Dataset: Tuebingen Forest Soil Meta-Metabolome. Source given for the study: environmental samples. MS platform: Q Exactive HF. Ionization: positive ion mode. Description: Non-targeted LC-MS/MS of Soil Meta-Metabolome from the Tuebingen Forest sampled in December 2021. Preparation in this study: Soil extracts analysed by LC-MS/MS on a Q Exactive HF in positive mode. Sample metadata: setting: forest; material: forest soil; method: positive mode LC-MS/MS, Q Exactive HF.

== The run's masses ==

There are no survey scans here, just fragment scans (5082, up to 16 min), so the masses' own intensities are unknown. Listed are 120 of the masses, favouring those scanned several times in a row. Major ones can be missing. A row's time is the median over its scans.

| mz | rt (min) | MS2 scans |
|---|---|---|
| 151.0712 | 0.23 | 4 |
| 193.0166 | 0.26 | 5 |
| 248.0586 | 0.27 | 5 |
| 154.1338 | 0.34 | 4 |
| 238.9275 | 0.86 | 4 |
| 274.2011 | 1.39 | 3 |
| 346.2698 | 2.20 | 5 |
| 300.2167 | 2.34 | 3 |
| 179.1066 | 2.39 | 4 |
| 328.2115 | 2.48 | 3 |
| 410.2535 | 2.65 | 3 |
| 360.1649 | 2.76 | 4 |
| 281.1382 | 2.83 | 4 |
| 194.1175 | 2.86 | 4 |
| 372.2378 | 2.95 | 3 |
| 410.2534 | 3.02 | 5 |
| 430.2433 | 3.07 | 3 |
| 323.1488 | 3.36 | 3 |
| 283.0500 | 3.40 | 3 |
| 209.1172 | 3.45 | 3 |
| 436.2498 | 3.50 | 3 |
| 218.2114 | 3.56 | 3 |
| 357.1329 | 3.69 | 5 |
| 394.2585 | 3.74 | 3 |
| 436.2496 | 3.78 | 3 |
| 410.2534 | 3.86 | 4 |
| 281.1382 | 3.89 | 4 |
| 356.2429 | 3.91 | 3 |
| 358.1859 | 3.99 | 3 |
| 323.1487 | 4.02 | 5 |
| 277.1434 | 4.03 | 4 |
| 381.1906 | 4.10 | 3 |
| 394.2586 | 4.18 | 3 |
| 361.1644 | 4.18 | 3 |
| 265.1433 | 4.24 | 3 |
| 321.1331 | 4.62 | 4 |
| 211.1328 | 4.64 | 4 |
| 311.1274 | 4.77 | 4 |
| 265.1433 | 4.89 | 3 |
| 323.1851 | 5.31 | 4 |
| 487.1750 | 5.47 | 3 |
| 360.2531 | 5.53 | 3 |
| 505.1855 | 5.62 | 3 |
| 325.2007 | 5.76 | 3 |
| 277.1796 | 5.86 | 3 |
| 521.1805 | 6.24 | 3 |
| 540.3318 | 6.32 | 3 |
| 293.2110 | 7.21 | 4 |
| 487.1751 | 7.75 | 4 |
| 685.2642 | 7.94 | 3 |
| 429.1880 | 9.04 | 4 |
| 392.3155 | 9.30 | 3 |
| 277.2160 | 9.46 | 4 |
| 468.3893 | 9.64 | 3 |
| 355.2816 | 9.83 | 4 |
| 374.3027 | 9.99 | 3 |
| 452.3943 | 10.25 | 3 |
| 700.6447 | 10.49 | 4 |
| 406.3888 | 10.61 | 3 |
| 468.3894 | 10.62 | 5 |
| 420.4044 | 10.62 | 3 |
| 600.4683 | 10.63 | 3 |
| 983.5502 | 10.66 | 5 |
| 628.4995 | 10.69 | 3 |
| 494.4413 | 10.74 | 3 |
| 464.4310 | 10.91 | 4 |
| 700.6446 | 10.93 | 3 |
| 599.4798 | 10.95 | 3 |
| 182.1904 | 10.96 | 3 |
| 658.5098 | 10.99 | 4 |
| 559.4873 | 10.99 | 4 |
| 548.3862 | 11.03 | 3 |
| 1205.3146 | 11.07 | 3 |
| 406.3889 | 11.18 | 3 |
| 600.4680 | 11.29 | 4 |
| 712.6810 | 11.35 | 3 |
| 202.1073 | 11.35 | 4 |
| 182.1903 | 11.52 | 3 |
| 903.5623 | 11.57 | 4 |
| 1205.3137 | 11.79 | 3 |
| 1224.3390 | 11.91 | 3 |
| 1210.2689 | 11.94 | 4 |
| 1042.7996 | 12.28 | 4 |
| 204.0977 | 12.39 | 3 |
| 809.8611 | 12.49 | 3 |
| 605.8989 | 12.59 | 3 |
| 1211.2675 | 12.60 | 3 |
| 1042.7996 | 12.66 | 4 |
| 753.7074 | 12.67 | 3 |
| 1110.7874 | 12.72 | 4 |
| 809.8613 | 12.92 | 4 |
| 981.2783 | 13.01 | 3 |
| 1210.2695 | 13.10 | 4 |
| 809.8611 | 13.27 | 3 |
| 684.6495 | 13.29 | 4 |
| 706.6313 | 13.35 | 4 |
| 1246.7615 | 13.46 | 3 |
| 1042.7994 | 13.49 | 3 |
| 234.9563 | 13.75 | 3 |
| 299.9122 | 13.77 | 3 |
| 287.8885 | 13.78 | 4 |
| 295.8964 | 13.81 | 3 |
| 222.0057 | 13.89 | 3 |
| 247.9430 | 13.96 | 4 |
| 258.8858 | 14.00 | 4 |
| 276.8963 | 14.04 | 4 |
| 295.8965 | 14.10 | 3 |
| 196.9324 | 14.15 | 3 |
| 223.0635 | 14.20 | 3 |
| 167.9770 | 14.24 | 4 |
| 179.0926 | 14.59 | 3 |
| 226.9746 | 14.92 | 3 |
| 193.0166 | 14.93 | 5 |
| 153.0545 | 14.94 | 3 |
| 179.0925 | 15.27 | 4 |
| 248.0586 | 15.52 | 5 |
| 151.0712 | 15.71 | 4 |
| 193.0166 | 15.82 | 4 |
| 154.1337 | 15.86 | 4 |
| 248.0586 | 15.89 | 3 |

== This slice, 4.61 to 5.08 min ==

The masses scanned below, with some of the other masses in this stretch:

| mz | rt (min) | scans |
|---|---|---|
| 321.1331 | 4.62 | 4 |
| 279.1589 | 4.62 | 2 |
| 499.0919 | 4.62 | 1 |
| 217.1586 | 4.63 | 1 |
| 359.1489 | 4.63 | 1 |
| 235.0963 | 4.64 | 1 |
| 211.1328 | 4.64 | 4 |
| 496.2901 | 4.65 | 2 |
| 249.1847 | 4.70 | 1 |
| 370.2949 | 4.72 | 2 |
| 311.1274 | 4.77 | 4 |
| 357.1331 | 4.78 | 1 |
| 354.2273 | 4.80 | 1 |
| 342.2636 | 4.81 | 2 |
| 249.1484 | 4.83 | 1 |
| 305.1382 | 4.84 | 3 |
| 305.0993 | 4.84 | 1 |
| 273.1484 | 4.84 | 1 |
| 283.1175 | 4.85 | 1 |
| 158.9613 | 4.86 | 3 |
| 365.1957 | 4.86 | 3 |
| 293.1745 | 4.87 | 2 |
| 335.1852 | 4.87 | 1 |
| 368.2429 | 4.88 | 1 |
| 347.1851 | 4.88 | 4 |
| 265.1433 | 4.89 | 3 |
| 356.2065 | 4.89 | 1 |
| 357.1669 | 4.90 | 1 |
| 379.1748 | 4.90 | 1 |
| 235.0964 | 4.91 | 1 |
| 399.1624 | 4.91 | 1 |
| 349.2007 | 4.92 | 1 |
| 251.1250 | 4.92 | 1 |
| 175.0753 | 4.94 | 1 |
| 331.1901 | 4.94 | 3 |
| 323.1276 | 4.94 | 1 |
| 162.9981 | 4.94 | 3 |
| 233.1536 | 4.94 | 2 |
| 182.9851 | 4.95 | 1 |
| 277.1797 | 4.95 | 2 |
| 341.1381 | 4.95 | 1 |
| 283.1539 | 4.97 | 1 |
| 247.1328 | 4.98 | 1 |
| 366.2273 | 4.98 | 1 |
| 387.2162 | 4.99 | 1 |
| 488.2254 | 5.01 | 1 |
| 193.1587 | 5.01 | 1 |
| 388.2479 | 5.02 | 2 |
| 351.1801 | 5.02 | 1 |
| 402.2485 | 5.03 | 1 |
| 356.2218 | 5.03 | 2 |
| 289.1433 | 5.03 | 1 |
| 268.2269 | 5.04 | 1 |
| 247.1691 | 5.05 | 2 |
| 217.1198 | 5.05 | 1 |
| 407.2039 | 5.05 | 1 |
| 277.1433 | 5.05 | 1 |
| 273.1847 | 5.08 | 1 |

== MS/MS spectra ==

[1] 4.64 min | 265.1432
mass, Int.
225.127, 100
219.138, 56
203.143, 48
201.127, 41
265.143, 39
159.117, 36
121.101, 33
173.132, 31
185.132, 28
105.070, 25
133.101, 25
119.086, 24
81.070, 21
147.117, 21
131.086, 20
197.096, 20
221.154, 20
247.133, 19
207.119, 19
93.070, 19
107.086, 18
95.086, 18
Ion formula C15H21O4+; adduct and structure open. Estimated probability 1.00.
Peak assignments: 81.070 C6H9+ | 93.070 C7H9+ | 95.086 C7H11+ | 105.070 C8H9+ | 107.086 C8H11+ | 119.086 C9H11+ | 173.132 C13H17+ | 185.132 C14H17+ | 197.096 C14H13O+ | 201.127 C14H17O+ | 203.143 C14H19O+ | 219.138 C14H19O2+ | 221.154 C14H21O2+ | 247.133 C15H19O3+ | 265.143 precursor

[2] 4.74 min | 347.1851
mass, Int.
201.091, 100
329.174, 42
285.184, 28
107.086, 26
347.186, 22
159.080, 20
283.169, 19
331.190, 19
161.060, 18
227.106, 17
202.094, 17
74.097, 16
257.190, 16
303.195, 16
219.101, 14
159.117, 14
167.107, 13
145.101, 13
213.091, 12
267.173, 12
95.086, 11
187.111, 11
Ion formula C20H27O5+; adduct and structure open. Estimated probability 0.99.
Peak assignments: 95.086 C7H11+ | 107.086 C8H11+ | 159.080 C11H11O+ | 161.060 C10H9O2+ | 167.107 C10H15O2+ | 187.111 C13H15O+ | 201.091 C13H13O2+ | 213.091 C14H13O2+ | 219.101 C13H15O3+ | 227.106 C15H15O2+ | 257.190 C18H25O+ | 283.169 C19H23O2+ | 303.195 C19H27O3+ | 329.174 C20H25O4+ | 347.186 precursor

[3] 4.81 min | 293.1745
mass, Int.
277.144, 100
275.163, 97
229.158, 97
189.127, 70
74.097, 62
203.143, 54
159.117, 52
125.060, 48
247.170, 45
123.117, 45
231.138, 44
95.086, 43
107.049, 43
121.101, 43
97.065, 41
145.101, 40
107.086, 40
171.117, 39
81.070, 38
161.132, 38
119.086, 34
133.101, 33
Ion C17H25O4+, likely [M+H]+ of C17H24O4; structure open. Estimated probability 0.95.
Peak assignments: 81.070 C6H9+ | 95.086 C7H11+ | 97.065 C6H9O+ | 107.049 C7H7O+ | 107.086 C8H11+ | 119.086 C9H11+ | 123.117 C9H15+ | 125.060 C7H9O2+ | 161.132 C12H17+ | 171.117 C13H15+ | 189.127 C13H17O+ | 203.143 C14H19O+ | 229.158 C16H21O+ | 231.138 C15H19O2+ | 247.170 C16H23O2+ | 277.144 C16H21O4+

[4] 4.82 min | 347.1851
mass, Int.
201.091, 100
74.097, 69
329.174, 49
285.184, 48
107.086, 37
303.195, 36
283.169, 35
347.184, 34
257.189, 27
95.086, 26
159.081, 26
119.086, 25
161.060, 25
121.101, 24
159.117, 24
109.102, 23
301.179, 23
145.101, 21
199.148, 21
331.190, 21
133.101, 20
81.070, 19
Ion formula C20H27O5+; adduct and structure open. Estimated probability 1.00.
Peak assignments: 81.070 C6H9+ | 95.086 C7H11+ | 107.086 C8H11+ | 109.102 C8H13+ | 119.086 C9H11+ | 159.081 C11H11O+ | 161.060 C10H9O2+ | 199.148 C15H19+ | 201.091 C13H13O2+ | 283.169 C19H23O2+ | 329.174 C20H25O4+ | 347.184 precursor

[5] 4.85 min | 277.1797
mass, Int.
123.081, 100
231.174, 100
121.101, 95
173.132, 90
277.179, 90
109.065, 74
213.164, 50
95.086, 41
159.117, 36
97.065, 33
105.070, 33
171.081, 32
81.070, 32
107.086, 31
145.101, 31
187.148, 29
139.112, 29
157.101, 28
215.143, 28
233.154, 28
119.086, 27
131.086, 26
Ion C17H25O3+, likely [M+H]+ of C17H24O3; structure open. Estimated probability 0.94.
Peak assignments: 81.070 C6H9+ | 95.086 C7H11+ | 97.065 C6H9O+ | 105.070 C8H9+ | 107.086 C8H11+ | 109.065 C7H9O+ | 119.086 C9H11+ | 123.081 C8H11O+ | 139.112 C9H15O+ | 157.101 C12H13+ | 173.132 C13H17+ | 187.148 C14H19+ | 213.164 C16H21+ | 215.143 C15H19O+ | 231.174 C16H23O+ | 233.154 C15H21O2+ | 277.179 precursor
Chance of each structure for C17H24O3 [M+H]+: 13-Keto-8(14)-Podocarpen-18-oic acid, CC1(C(=O)O)CCCC2(C)C3CCC(=O)C=C3CCC12, p=0.35 | CC1(C(=O)O)CCC2C(CCC3=CC(=O)CCC32C)C1, p=0.04 | CC(C)=C1CC(C)(C(=O)O)C23CCCC12CC(=O)CC3, p=0.03 | other, p=0.58

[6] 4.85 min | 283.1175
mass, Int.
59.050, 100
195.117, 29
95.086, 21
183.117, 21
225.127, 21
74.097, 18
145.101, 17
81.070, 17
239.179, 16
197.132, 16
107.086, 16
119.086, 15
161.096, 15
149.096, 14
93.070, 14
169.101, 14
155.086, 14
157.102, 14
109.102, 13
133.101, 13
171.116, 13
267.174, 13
Ion formula C14H19O6+; adduct and structure open. Estimated probability 0.96.
Peak assignments: 59.050 C3H7O+ | 81.070 C6H9+ | 93.070 C7H9+ | 95.086 C7H11+ | 107.086 C8H11+ | 109.102 C8H13+ | 119.086 C9H11+ | 155.086 C12H11+ | 157.102 C12H13+ | 161.096 C11H13O+ | 169.101 C13H13+ | 171.116 C13H15+
Chance of each structure for C14H18O6 [M+H]+: Bis(2-methoxyethyl) phthalate, COCCOC(=O)c1ccccc1C(=O)OCCOC, p=0.07 | CC1CCC2C(=O)C(=O)OC3OC4(C)CCC1C32OO4, p=0.03 | other, p=0.90

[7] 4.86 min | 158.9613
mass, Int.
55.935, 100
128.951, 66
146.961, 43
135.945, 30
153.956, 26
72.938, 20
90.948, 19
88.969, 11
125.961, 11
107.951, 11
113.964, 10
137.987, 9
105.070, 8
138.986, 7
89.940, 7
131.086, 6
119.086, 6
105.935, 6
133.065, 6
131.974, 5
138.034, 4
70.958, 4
Reads as salt cluster ion. Estimated probability 0.80.

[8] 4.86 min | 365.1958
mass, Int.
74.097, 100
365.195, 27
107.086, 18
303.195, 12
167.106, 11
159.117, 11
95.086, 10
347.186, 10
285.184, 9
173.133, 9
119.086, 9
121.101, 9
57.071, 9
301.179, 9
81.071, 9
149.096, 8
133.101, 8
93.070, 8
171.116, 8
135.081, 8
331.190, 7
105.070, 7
Ion C20H29O6+, likely [M+H]+ of C20H28O6; structure open. Some main peaks are unassigned, so the spectrum may be mixed.

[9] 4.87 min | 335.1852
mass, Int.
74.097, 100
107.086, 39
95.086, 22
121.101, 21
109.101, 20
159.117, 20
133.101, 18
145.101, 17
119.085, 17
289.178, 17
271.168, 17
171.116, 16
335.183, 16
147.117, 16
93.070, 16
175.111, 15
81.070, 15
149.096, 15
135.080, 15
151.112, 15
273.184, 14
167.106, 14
Ion formula C19H27O5+; adduct and structure open. Estimated probability 1.00.
Peak assignments: 81.070 C6H9+ | 93.070 C7H9+ | 95.086 C7H11+ | 107.086 C8H11+ | 109.101 C8H13+ | 119.085 C9H11+ | 135.080 C9H11O+ | 151.112 C10H15O+ | 167.106 C10H15O2+ | 171.116 C13H15+ | 175.111 C12H15O+ | 335.183 precursor

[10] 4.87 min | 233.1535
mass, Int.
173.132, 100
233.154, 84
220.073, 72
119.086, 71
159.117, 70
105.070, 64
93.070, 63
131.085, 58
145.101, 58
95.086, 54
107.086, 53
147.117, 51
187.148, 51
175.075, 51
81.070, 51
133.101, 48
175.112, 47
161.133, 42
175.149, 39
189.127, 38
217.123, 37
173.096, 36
Ion formula C15H21O2+; adduct and structure open. Estimated probability 1.00.
Peak assignments: 81.070 C6H9+ | 93.070 C7H9+ | 95.086 C7H11+ | 105.070 C8H9+ | 107.086 C8H11+ | 119.086 C9H11+ | 161.133 C12H17+ | 173.096 C12H13O+ | 173.132 C13H17+ | 175.075 C11H11O2+ | 175.112 C12H15O+ | 175.149 C13H19+ | 187.148 C14H19+ | 189.127 C13H17O+ | 217.123 C14H17O2+ | 233.154 precursor
Chance of each structure for C15H20O2 [M+H]+: C=C1C(=O)OC2CC3(C)CCCC(=C)C3CC12, p=0.22 | Frullanolide, C=C1C(=O)OC2C3=C(C)CCCC3(C)CCC12, p=0.03 | other, p=0.75

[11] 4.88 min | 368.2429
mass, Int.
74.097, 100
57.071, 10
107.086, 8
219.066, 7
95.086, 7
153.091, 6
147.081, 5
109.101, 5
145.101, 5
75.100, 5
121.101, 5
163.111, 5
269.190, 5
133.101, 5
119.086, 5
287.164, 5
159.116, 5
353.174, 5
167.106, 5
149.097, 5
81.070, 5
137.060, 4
Ion formula C20H34NO5+; adduct and structure open. Estimated probability 0.98.
Peak assignments: 57.071 C4H9+ | 81.070 C6H9+ | 95.086 C7H11+ | 107.086 C8H11+ | 109.101 C8H13+ | 119.086 C9H11+ | 137.060 C8H9O2+ | 153.091 C9H13O2+ | 163.111 C11H15O+ | 167.106 C10H15O2+ | 269.190 C19H25O+

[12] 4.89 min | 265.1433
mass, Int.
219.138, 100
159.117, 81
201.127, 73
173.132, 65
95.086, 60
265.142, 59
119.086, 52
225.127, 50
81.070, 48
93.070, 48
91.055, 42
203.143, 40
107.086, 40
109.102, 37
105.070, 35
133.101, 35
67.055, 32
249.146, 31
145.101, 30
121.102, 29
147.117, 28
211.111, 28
Precursor loses CH2O2 to 219.138, CH2O2 + H2O to 201.127, C6H10O4 to 119.086. Low-mass fragments fit 173.132 C13H17+, 119.086 C9H11+, 109.102 C8H13+, 107.086 C8H11+, 105.070 C8H9+, 95.086 C7H11+, 93.070 C7H9+, 91.055 C7H7+, 81.070 C6H9+. Often a marker: 91.055 (benzyl or tropylium); isomers are possible.

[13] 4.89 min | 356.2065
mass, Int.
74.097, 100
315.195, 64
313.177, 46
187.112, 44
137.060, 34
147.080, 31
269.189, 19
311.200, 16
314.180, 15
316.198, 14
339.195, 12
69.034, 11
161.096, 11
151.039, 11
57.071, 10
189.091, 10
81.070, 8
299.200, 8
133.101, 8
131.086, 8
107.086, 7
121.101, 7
Best ion formula, uncertain: C18H30NO6+. The call may need more than this one scan. Estimated probability 0.63.
Peak assignments: 57.071 C4H9+ | 69.034 C4H5O+ | 81.070 C6H9+ | 107.086 C8H11+ | 137.060 C8H9O2+ | 151.039 C8H7O3+ | 161.096 C11H13O+ | 187.112 C13H15O+ | 189.091 C12H13O2+

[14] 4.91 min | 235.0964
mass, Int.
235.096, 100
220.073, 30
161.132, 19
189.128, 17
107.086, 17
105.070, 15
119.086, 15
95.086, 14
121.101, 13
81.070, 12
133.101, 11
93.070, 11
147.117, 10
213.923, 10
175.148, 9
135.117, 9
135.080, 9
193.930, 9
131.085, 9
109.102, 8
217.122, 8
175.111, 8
Ion C13H15O4+, likely [M+H]+ of C13H14O4; structure open. Estimated probability 0.93.
Peak assignments: 81.070 C6H9+ | 93.070 C7H9+ | 95.086 C7H11+ | 105.070 C8H9+ | 107.086 C8H11+ | 119.086 C9H11+ | 135.080 C9H11O+ | 135.117 C10H15+ | 220.073 C12H12O4+• | 235.096 precursor

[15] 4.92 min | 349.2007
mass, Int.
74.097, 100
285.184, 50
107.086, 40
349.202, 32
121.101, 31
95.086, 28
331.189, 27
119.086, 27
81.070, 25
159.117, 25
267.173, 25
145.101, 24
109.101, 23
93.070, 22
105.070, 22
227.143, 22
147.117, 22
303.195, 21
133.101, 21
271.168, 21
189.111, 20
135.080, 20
Ion C20H29O5+, likely [M+H]+ of C20H28O5; structure open. Estimated probability 0.74.
Peak assignments: 81.070 C6H9+ | 93.070 C7H9+ | 95.086 C7H11+ | 105.070 C8H9+ | 107.086 C8H11+ | 109.101 C8H13+ | 119.086 C9H11+ | 135.080 C9H11O+ | 227.143 C16H19O+ | 349.202 precursor

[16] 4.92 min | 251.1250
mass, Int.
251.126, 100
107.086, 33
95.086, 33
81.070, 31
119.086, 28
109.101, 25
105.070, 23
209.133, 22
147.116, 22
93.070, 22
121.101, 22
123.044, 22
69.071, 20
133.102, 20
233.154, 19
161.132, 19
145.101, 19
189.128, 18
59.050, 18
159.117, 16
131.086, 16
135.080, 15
Tentatively the lipid FA 12:2;O2 (C12H20O4, [M+Na]+). This ion alone may not settle the call. Estimated probability 0.69.
Peak assignments: 59.050 C3H7O+ | 69.071 C5H9+ | 81.070 C6H9+ | 93.070 C7H9+ | 95.086 C7H11+ | 105.070 C8H9+ | 107.086 C8H11+ | 109.101 C8H13+ | 119.086 C9H11+ | 123.044 C7H7O2+ | 135.080 C9H11O+ | 251.126 precursor

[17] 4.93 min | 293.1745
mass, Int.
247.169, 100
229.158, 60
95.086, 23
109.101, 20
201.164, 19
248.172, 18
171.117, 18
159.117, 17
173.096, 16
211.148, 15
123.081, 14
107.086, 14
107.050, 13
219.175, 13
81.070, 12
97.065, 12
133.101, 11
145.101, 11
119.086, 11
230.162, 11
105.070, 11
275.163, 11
Ion C17H25O4+, likely [M+H]+ of C17H24O4; structure open. Estimated probability 0.96.
Peak assignments: 81.070 C6H9+ | 95.086 C7H11+ | 97.065 C6H9O+ | 105.070 C8H9+ | 107.050 C7H7O+ | 107.086 C8H11+ | 109.101 C8H13+ | 119.086 C9H11+ | 123.081 C8H11O+ | 171.117 C13H15+ | 173.096 C12H13O+ | 201.164 C15H21+ | 211.148 C16H19+ | 219.175 C15H23O+ | 229.158 C16H21O+ | 247.169 C16H23O2+
Chance of each structure for C17H24O4 [M+H]+: Aquilarabietic acid K, CC1(C(=O)O)CCCC2(C)C3CCC(=O)CC3C(=O)CC12, p=0.40 | CC1(C(=O)O)CCCC2(C)C1CCC13OC1C(=O)CCC23, p=0.06 | CC1(C(=O)O)CCCC2(C)C1CCC1=CC(=O)CCC12O, p=0.05 | other, p=0.49

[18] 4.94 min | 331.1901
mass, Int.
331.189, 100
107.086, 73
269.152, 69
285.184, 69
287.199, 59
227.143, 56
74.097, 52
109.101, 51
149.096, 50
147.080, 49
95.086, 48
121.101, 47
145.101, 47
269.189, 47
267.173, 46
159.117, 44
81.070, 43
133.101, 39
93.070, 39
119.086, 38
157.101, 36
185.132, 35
Ion formula C20H27O4+; adduct and structure open. Estimated probability 1.00.
Peak assignments: 81.070 C6H9+ | 93.070 C7H9+ | 95.086 C7H11+ | 107.086 C8H11+ | 109.101 C8H13+ | 119.086 C9H11+ | 157.101 C12H13+ | 185.132 C14H17+ | 227.143 C16H19O+ | 331.189 precursor

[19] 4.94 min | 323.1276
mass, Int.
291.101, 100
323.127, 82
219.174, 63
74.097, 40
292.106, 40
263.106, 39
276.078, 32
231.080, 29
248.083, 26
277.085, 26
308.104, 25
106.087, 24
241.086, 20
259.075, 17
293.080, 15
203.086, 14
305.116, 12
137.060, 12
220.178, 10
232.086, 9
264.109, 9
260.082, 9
Ion formula C20H19O4+; adduct and structure open. Estimated probability 1.00.
Peak assignments: 137.060 C8H9O2+ | 203.086 C16H11+ | 231.080 C17H11O+ | 241.086 C15H13O3+ | 248.083 C17H12O2+• | 259.075 C18H11O2+ | 263.106 C18H15O2+ | 276.078 C18H12O3+• | 291.101 C19H15O3+ | 323.127 precursor

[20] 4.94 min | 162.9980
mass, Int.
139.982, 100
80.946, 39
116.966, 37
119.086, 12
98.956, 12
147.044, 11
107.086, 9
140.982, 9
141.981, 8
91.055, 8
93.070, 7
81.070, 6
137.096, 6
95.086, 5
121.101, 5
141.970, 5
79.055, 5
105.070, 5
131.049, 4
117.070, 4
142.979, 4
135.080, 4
Reads as inorganic or metal-containing ion. A better scan would help confirm this. Estimated probability 0.78.

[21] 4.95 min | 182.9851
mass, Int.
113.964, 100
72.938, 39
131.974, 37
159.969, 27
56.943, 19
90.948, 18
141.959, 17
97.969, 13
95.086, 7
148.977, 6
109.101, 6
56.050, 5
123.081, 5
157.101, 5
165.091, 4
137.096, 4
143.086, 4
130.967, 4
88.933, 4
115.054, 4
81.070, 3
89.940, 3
Reads as inorganic or metal-containing ion. Estimated probability 0.80.

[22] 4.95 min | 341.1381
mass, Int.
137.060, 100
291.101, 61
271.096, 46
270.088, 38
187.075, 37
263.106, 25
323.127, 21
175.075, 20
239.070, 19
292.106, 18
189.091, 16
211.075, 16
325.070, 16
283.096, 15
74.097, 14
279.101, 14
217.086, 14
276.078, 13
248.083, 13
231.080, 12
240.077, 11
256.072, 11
Likely pinoresinol, COc1cc(C2OCC3C(c4ccc(O)c(OC)c4)OCC23)ccc1O (C20H22O6, [M+H-H2O]+). Estimated probability 0.70. Likely class: Furanoid lignans.
Peak assignments: 137.060 C8H9O2+ | 175.075 C11H11O2+ | 187.075 C12H11O2+ | 189.091 C12H13O2+ | 211.075 C14H11O2+ | 217.086 C13H13O3+ | 231.080 C17H11O+ | 239.070 C15H11O3+ | 248.083 C17H12O2+• | 263.106 C18H15O2+ | 270.088 C16H14O4+• | 276.078 C18H12O3+• | 279.101 C18H15O3+ | 291.101 C19H15O3+ | 323.127 C20H19O4+
Chance of each structure for C20H22O6 [M+H-H2O]+: pinoresinol, COc1cc(C2OCC3C(c4ccc(O)c(OC)c4)OCC23)ccc1O, p=0.70 | COc1cc(C2c3cc(O)c(OC)cc3CC3C(O)OCC23)ccc1O, p=0.07 | COc1ccc(C2OCC3C(c4ccc(O)c(OC)c4)OCC23)cc1O, p=0.05 | COc1cc(C2c3cc(O)c(OC)cc3C(O)C3COCC23)ccc1O, p=0.04 | COc1ccc(C2OCC3C(c4ccc(OC)c(O)c4)OCC23)cc1O, p=0.03 | other, p=0.11

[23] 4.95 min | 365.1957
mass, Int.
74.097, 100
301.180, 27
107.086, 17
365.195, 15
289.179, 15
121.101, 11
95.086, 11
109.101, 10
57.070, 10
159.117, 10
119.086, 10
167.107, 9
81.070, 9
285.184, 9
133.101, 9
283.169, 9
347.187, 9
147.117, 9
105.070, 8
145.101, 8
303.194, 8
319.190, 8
Ion C20H29O6+, likely [M+H]+ of C20H28O6; structure open.

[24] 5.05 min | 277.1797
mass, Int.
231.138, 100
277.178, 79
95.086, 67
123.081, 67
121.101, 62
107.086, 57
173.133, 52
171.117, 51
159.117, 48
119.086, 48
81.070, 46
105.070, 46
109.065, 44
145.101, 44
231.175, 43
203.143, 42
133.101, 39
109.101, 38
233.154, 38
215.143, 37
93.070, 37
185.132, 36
Ion formula C17H25O3+; adduct and structure open. Estimated probability 1.00.
Peak assignments: 81.070 C6H9+ | 93.070 C7H9+ | 95.086 C7H11+ | 105.070 C8H9+ | 107.086 C8H11+ | 109.065 C7H9O+ | 109.101 C8H13+ | 119.086 C9H11+ | 123.081 C8H11O+ | 171.117 C13H15+ | 173.133 C13H17+ | 185.132 C14H17+ | 203.143 C14H19O+ | 215.143 C15H19O+ | 231.138 C15H19O2+ | 231.175 C16H23O+ | 233.154 C15H21O2+ | 277.178 precursor

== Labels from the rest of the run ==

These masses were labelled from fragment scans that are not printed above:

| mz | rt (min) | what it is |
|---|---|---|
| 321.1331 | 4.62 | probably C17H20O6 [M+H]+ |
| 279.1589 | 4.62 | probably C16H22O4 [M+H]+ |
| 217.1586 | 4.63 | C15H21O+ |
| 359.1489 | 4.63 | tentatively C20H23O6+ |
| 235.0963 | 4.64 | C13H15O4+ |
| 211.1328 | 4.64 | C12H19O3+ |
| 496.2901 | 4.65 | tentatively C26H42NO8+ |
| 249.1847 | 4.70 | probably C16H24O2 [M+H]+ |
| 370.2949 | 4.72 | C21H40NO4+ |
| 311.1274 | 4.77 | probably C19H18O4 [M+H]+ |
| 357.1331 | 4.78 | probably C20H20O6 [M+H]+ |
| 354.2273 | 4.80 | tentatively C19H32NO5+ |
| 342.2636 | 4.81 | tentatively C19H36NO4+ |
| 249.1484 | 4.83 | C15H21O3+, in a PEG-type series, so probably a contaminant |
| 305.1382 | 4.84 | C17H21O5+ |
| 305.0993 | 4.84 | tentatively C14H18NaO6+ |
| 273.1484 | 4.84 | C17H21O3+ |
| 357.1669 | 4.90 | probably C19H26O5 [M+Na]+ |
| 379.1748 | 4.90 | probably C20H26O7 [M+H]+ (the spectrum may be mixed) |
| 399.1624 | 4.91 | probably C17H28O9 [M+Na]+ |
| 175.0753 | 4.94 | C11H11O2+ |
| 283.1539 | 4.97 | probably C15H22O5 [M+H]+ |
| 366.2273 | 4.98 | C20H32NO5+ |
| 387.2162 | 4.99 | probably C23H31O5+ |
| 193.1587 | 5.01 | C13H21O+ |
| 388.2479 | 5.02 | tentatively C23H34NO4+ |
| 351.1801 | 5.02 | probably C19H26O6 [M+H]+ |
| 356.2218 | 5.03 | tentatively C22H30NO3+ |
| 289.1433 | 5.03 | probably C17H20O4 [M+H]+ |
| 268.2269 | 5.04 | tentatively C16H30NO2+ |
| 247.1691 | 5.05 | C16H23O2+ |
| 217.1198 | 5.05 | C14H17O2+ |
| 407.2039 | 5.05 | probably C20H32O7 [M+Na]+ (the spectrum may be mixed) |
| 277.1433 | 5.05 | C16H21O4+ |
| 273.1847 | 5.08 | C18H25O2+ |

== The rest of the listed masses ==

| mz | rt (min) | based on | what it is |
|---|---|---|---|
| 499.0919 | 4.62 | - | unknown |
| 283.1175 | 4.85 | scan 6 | C14H19O6+ |
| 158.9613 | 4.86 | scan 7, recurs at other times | probably a salt cluster ion (perhaps background, or a peak's tail) |
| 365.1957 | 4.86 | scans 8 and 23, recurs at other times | probably C20H28O6 [M+H]+ (the spectrum may be mixed) (perhaps background, or a peak's tail) |
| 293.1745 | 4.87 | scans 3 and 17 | probably C17H24O4 [M+H]+, in a PEG-type series, so probably a contaminant |
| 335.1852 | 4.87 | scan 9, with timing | probably [M+H]+ of the molecule that gives 357.1669 (C19H26O5) |
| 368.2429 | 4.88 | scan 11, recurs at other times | C20H34NO5+ (perhaps background, or a peak's tail) |
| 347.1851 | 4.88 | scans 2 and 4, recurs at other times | C20H27O5+ (perhaps background, or a peak's tail) |
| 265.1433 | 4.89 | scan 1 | C15H21O4+ |
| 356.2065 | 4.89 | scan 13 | tentatively C18H30NO6+ |
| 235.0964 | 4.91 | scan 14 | probably C13H14O4 [M+H]+ |
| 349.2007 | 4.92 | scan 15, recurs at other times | probably C20H28O5 [M+H]+ (perhaps background, or a peak's tail) |
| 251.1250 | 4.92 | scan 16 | tentatively FA 12:2;O2, C12H20O4 [M+Na]+ |
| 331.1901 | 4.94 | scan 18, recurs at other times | C20H27O4+ (perhaps background, or a peak's tail) |
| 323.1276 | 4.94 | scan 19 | C20H19O4+ |
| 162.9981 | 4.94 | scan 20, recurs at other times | probably an inorganic or metal-containing ion (perhaps background, or a peak's tail) |
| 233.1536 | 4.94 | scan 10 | C15H21O2+ |
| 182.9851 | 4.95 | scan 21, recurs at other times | probably an inorganic or metal-containing ion (perhaps background, or a peak's tail) |
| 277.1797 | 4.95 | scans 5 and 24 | probably C17H24O3 [M+H]+ |
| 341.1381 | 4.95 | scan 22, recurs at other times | likely pinoresinol, C20H22O6 [M+H-H2O]+ (perhaps background, or a peak's tail) |
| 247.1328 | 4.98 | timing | probably [M+H-2H2O]+ of the molecule that gives 283.1539 (C15H22O5) |
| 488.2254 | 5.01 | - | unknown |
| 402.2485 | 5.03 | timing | probably [M+NH4]+ of the molecule that gives 407.2039 (C20H32O7) |

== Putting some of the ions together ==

- At 4.90 min, 2 masses probably come from one molecule, C19H26O5: 357.1669 [M+Na]+ and 335.1852 [M+H]+.
- At 4.97 min, 2 masses probably come from one molecule, C15H22O5: 283.1539 [M+H]+ and 247.1328 [M+H-2H2O]+.
- At 5.05 min, 2 masses probably come from one molecule, C20H32O7: 407.2039 [M+Na]+ and 402.2485 [M+NH4]+.